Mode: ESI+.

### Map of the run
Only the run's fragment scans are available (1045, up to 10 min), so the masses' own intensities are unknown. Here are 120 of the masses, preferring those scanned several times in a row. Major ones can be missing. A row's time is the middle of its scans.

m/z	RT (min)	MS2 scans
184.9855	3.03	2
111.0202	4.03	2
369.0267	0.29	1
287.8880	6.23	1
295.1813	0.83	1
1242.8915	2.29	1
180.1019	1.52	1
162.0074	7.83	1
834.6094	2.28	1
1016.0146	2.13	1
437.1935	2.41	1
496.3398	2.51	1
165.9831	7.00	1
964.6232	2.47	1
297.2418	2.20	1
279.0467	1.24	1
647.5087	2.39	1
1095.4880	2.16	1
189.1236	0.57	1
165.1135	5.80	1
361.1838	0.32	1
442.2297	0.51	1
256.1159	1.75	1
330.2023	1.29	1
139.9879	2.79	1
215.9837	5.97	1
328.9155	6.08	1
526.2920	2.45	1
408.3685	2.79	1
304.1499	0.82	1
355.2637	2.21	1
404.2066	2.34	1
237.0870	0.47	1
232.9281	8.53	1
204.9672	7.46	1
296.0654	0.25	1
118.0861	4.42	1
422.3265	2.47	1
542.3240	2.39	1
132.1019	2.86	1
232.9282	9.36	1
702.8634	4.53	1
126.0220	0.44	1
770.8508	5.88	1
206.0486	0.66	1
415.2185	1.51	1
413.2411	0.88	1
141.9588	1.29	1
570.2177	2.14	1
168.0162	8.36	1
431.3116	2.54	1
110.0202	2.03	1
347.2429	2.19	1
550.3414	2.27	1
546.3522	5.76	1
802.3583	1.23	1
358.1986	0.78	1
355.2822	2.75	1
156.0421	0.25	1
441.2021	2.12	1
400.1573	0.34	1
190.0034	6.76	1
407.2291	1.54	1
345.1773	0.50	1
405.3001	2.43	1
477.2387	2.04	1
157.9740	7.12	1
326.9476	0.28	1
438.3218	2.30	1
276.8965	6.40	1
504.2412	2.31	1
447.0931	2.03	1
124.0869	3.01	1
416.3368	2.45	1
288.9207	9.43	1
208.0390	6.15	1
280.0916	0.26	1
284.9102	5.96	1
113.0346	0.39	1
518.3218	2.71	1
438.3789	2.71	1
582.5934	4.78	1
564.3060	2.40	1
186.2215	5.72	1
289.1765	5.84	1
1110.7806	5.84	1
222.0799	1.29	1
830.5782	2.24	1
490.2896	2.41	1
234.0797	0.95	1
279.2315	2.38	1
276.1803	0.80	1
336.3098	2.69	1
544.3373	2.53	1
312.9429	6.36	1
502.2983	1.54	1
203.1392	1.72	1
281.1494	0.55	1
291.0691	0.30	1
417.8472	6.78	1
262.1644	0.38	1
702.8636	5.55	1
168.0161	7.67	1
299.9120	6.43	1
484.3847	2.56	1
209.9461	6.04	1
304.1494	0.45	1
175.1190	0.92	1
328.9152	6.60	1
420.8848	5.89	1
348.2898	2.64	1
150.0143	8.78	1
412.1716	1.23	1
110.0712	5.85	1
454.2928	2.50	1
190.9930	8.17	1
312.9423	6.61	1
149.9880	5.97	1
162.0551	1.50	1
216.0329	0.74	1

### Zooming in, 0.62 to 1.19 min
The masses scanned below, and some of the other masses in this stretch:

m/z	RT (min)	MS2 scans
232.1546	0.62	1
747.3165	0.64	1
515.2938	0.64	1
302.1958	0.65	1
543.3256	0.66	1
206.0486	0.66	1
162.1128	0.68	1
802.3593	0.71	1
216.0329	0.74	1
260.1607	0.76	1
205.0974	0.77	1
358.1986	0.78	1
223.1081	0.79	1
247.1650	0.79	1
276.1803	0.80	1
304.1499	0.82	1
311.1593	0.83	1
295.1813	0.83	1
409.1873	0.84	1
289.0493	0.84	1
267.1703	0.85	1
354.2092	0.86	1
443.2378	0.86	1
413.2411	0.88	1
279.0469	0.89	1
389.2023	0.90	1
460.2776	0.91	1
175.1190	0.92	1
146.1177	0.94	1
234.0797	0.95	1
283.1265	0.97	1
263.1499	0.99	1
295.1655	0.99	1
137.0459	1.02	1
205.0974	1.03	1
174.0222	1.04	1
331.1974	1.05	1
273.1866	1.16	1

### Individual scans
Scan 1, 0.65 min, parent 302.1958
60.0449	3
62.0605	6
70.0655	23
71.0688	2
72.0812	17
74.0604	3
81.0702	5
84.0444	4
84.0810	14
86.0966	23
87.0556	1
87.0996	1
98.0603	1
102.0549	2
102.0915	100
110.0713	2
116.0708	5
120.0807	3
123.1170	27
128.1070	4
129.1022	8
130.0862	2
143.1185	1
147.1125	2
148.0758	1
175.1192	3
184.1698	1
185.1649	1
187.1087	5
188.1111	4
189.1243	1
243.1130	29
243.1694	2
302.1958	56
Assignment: Ion formula probably C15H28NO5+. A better scan would help confirm this. Confidence 0.69.

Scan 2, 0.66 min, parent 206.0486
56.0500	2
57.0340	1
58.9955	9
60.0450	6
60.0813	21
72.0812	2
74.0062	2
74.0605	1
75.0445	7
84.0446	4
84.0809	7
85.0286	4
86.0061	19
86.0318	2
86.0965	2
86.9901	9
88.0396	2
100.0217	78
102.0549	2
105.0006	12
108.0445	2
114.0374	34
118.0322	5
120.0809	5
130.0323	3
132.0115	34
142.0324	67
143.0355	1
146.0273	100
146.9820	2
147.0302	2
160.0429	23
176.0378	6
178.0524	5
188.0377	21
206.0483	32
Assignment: Precursor loses H2O to 188.0377, CH2O2 to 160.0429, C2H4O2 to 146.0273, CH2O2 + H2O to 142.0324. Likely formula C7H11NO4S ([M+H]+, ion C7H12NO4S+). Confidence 0.84.
Possible structures for C7H11NO4S [M+H]+ (probability): CC(C(=O)O)C1NC(C(=O)O)CS1 (in silico): 0.09; CC(=O)C(O)C1NC(C(=O)O)CS1 (in silico): 0.06; not listed: 0.85

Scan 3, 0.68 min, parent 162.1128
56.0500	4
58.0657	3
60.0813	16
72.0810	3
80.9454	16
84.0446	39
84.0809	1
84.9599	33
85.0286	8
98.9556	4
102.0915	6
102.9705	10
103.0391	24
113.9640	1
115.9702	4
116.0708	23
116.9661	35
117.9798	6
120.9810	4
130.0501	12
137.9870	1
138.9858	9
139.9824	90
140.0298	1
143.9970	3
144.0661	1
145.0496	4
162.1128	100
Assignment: Precursor loses C2H6O to 116.0708, C3H9N to 103.0391. Composition C7H16NO3+; not identified further.

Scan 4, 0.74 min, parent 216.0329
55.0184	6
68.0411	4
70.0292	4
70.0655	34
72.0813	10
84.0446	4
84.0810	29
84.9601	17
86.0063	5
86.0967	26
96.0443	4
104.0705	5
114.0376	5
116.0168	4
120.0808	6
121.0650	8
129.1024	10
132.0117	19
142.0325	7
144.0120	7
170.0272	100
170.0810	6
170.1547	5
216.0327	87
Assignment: Precursor loses CH2O2 to 170.0272. Ion formula probably C8H10NO4S+. Confidence 0.83.

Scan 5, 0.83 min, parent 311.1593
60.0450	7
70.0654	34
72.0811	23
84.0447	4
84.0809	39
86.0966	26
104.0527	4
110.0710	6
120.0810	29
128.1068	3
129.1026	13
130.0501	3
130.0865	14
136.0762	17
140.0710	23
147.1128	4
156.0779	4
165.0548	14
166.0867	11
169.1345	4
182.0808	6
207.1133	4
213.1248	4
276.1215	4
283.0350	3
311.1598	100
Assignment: Precursor loses H2O + NH3 to 276.1215. Ion formula probably C15H23N2O5+. Confidence 0.74.

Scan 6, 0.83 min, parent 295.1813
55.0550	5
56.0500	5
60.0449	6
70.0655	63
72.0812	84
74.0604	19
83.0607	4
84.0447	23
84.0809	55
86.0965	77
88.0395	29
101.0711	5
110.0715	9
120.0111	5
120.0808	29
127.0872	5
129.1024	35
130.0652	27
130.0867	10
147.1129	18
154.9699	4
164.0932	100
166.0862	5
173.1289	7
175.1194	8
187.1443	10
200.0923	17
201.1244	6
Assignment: Fragments with one fitting formula: 129.1024 C6H13N2O+, 86.0965 C5H12N+, 84.0809 C5H10N+, 72.0812 C4H10N+, 70.0655 C4H8N+.

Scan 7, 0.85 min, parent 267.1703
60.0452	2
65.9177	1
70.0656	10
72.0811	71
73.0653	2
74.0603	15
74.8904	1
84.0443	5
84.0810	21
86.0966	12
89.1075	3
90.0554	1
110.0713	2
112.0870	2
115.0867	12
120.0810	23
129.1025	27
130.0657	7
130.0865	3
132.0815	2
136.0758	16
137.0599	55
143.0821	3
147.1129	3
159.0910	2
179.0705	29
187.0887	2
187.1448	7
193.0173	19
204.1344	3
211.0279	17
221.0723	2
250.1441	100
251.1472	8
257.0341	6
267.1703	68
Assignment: Precursor loses NH3 to 250.1441. Tentatively COc1cc(CCC(=O)NCCCCN)ccc1O (C14H22N2O3, [M+H]+). Confidence 0.58. Likely class: Phenols.
Possible structures for C14H22N2O3 [M+H]+ (probability): COc1cc(CCC(=O)NCCCCN)ccc1O: 0.58; COc1ccc(CCC(=O)NCCCCN)cc1O (in silico): 0.04; not listed: 0.38

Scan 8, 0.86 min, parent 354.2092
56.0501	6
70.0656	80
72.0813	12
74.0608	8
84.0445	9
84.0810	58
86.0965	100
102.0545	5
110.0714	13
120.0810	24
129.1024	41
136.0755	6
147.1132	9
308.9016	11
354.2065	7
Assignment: Fragments with one fitting formula: 129.1024 C6H13N2O+, 120.0810 C8H10N+, 86.0965 C5H12N+, 84.0810 C5H10N+, 70.0656 C4H8N+. Ranked ion formulas (unconfirmed): C19H32NO3S+ 0.46.

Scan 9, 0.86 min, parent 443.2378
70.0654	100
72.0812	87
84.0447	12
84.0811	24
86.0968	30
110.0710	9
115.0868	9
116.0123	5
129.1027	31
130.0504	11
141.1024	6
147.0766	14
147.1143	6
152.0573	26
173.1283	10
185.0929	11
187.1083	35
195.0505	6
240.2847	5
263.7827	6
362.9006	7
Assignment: Fragments with one fitting formula: 129.1027 C6H13N2O+, 86.0968 C5H12N+, 84.0811 C5H10N+, 72.0812 C4H10N+, 70.0654 C4H8N+.

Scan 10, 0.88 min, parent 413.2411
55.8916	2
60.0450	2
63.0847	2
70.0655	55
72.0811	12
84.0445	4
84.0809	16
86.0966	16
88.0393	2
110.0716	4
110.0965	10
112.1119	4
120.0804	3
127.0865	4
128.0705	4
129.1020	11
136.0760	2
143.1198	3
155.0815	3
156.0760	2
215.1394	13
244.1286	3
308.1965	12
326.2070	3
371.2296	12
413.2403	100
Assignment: Fragments with one fitting formula: 129.1020 C6H13N2O+, 86.0966 C5H12N+, 84.0809 C5H10N+, 72.0811 C4H10N+, 70.0655 C4H8N+. Ranked ion formulas (unconfirmed): C22H34N2NaO4+ 0.09.

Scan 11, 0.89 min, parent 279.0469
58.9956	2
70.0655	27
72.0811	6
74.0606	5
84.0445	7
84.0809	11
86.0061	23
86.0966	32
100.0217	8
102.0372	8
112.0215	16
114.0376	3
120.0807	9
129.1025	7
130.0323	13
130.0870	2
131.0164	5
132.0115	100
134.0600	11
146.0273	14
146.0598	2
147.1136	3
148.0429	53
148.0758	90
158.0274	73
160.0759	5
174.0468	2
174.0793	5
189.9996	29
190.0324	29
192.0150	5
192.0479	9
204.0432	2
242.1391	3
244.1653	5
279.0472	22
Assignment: Likely formula C9H14N2O4S2 ([M+H]+, ion C9H15N2O4S2+). Confidence 0.80.
Possible structures for C9H14N2O4S2 [M+H]+ (probability): O=C(O)C1CSC(CC2NC(C(=O)O)CS2)N1 (in silico): 0.20; not listed: 0.80

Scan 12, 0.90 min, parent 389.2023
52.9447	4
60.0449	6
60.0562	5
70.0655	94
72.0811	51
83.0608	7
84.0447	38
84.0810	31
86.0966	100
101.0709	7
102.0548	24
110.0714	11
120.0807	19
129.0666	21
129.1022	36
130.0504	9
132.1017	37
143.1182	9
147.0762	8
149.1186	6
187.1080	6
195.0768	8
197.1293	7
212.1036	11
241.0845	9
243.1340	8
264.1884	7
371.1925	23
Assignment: Precursor loses H2O to 371.1925. Likely formula C16H28N4O7 ([M+H]+, ion C16H29N4O7+). A better scan would help confirm this. Confidence 0.73.

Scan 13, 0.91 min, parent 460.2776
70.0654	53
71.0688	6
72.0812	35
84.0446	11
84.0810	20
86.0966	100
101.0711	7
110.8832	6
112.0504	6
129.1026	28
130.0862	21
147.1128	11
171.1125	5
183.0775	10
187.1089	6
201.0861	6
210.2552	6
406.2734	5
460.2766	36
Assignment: Likely formula C20H37N5O7 ([M+H]+, ion C20H38N5O7+). A better scan would help confirm this. Confidence 0.77.

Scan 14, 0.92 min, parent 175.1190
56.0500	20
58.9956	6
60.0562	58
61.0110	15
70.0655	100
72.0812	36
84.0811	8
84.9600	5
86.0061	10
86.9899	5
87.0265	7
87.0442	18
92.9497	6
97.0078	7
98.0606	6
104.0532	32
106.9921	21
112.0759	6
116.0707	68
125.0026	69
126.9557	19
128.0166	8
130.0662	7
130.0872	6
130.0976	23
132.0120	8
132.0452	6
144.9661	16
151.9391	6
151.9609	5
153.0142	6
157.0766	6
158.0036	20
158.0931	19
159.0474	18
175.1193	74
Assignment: Precursor loses NH3 to 158.0931, CH3NO to 130.0976. Tentatively Arginine, NC(N)=NCCCC(N)C(=O)O or a related isomer (C6H14N4O2, [M+H]+). Confidence 0.62.
Possible structures for C6H14N4O2 [M+H]+ (probability): Arginine, NC(N)=NCCCC(N)C(=O)O: 0.45; not listed: 0.55

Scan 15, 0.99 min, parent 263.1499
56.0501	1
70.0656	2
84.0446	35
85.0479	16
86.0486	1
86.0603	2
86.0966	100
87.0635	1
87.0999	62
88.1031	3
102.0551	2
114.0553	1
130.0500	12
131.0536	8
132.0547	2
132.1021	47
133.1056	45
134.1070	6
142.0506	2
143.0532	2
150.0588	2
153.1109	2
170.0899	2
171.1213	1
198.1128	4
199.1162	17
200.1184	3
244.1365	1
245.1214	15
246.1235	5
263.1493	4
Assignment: Fragments with one fitting formula: 132.1021 C6H14NO2+, 86.0966 C5H12N+, 84.0446 C4H6NO+.

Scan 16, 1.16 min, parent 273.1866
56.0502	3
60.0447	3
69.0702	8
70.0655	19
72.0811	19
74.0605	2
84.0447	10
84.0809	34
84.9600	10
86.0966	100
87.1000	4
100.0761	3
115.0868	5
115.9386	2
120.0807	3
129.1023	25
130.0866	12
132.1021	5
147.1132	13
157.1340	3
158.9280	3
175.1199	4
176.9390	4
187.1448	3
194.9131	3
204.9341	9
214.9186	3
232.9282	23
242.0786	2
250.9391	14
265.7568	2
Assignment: Fragments with one fitting formula: 72.0811 C4H10N+, 70.0655 C4H8N+, 69.0702 C5H9+.

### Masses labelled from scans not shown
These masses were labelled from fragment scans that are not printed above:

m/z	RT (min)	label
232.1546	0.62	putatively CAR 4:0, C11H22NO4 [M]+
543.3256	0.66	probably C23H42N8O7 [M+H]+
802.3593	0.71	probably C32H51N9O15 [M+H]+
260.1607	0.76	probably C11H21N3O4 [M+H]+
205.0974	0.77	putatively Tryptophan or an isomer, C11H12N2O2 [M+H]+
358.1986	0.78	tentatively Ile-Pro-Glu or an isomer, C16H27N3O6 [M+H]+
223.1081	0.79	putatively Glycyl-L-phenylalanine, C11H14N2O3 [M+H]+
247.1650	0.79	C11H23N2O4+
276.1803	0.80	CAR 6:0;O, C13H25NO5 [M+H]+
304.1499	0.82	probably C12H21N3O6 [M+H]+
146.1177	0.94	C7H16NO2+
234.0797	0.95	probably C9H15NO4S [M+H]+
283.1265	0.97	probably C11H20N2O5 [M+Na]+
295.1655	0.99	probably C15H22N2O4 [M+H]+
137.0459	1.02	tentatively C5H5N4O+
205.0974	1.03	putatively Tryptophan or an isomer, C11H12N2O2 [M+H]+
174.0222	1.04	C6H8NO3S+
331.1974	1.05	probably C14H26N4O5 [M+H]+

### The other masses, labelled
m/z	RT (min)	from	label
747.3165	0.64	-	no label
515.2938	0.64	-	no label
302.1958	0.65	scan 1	tentatively C15H28NO5+
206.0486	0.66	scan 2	probably C7H11NO4S [M+H]+
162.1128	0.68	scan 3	probably C7H16NO3+
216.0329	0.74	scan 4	tentatively C8H10NO4S+
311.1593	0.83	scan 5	tentatively C15H23N2O5+
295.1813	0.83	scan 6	no label
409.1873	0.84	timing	probably [2M+H]+ of the molecule that gives 205.0974 (putatively Tryptophan or an isomer)
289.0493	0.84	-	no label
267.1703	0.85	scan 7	tentatively COc1cc(CCC(=O)NCCCCN)ccc1O, C14H22N2O3 [M+H]+
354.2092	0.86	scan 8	no label
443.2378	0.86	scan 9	no label
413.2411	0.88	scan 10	no label
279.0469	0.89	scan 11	probably C9H14N2O4S2 [M+H]+
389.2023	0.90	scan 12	probably C16H28N4O7 [M+H]+
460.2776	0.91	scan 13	probably C20H37N5O7 [M+H]+
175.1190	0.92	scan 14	tentatively Arginine or an isomer, C6H14N4O2 [M+H]+
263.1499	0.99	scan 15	no label
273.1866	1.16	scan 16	no label

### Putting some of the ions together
- At 0.77 min, 2 masses probably come from one molecule, putatively Tryptophan or an isomer (C11H12N2O2): 205.0974 [M+H]+ and 409.1873 [2M+H]+.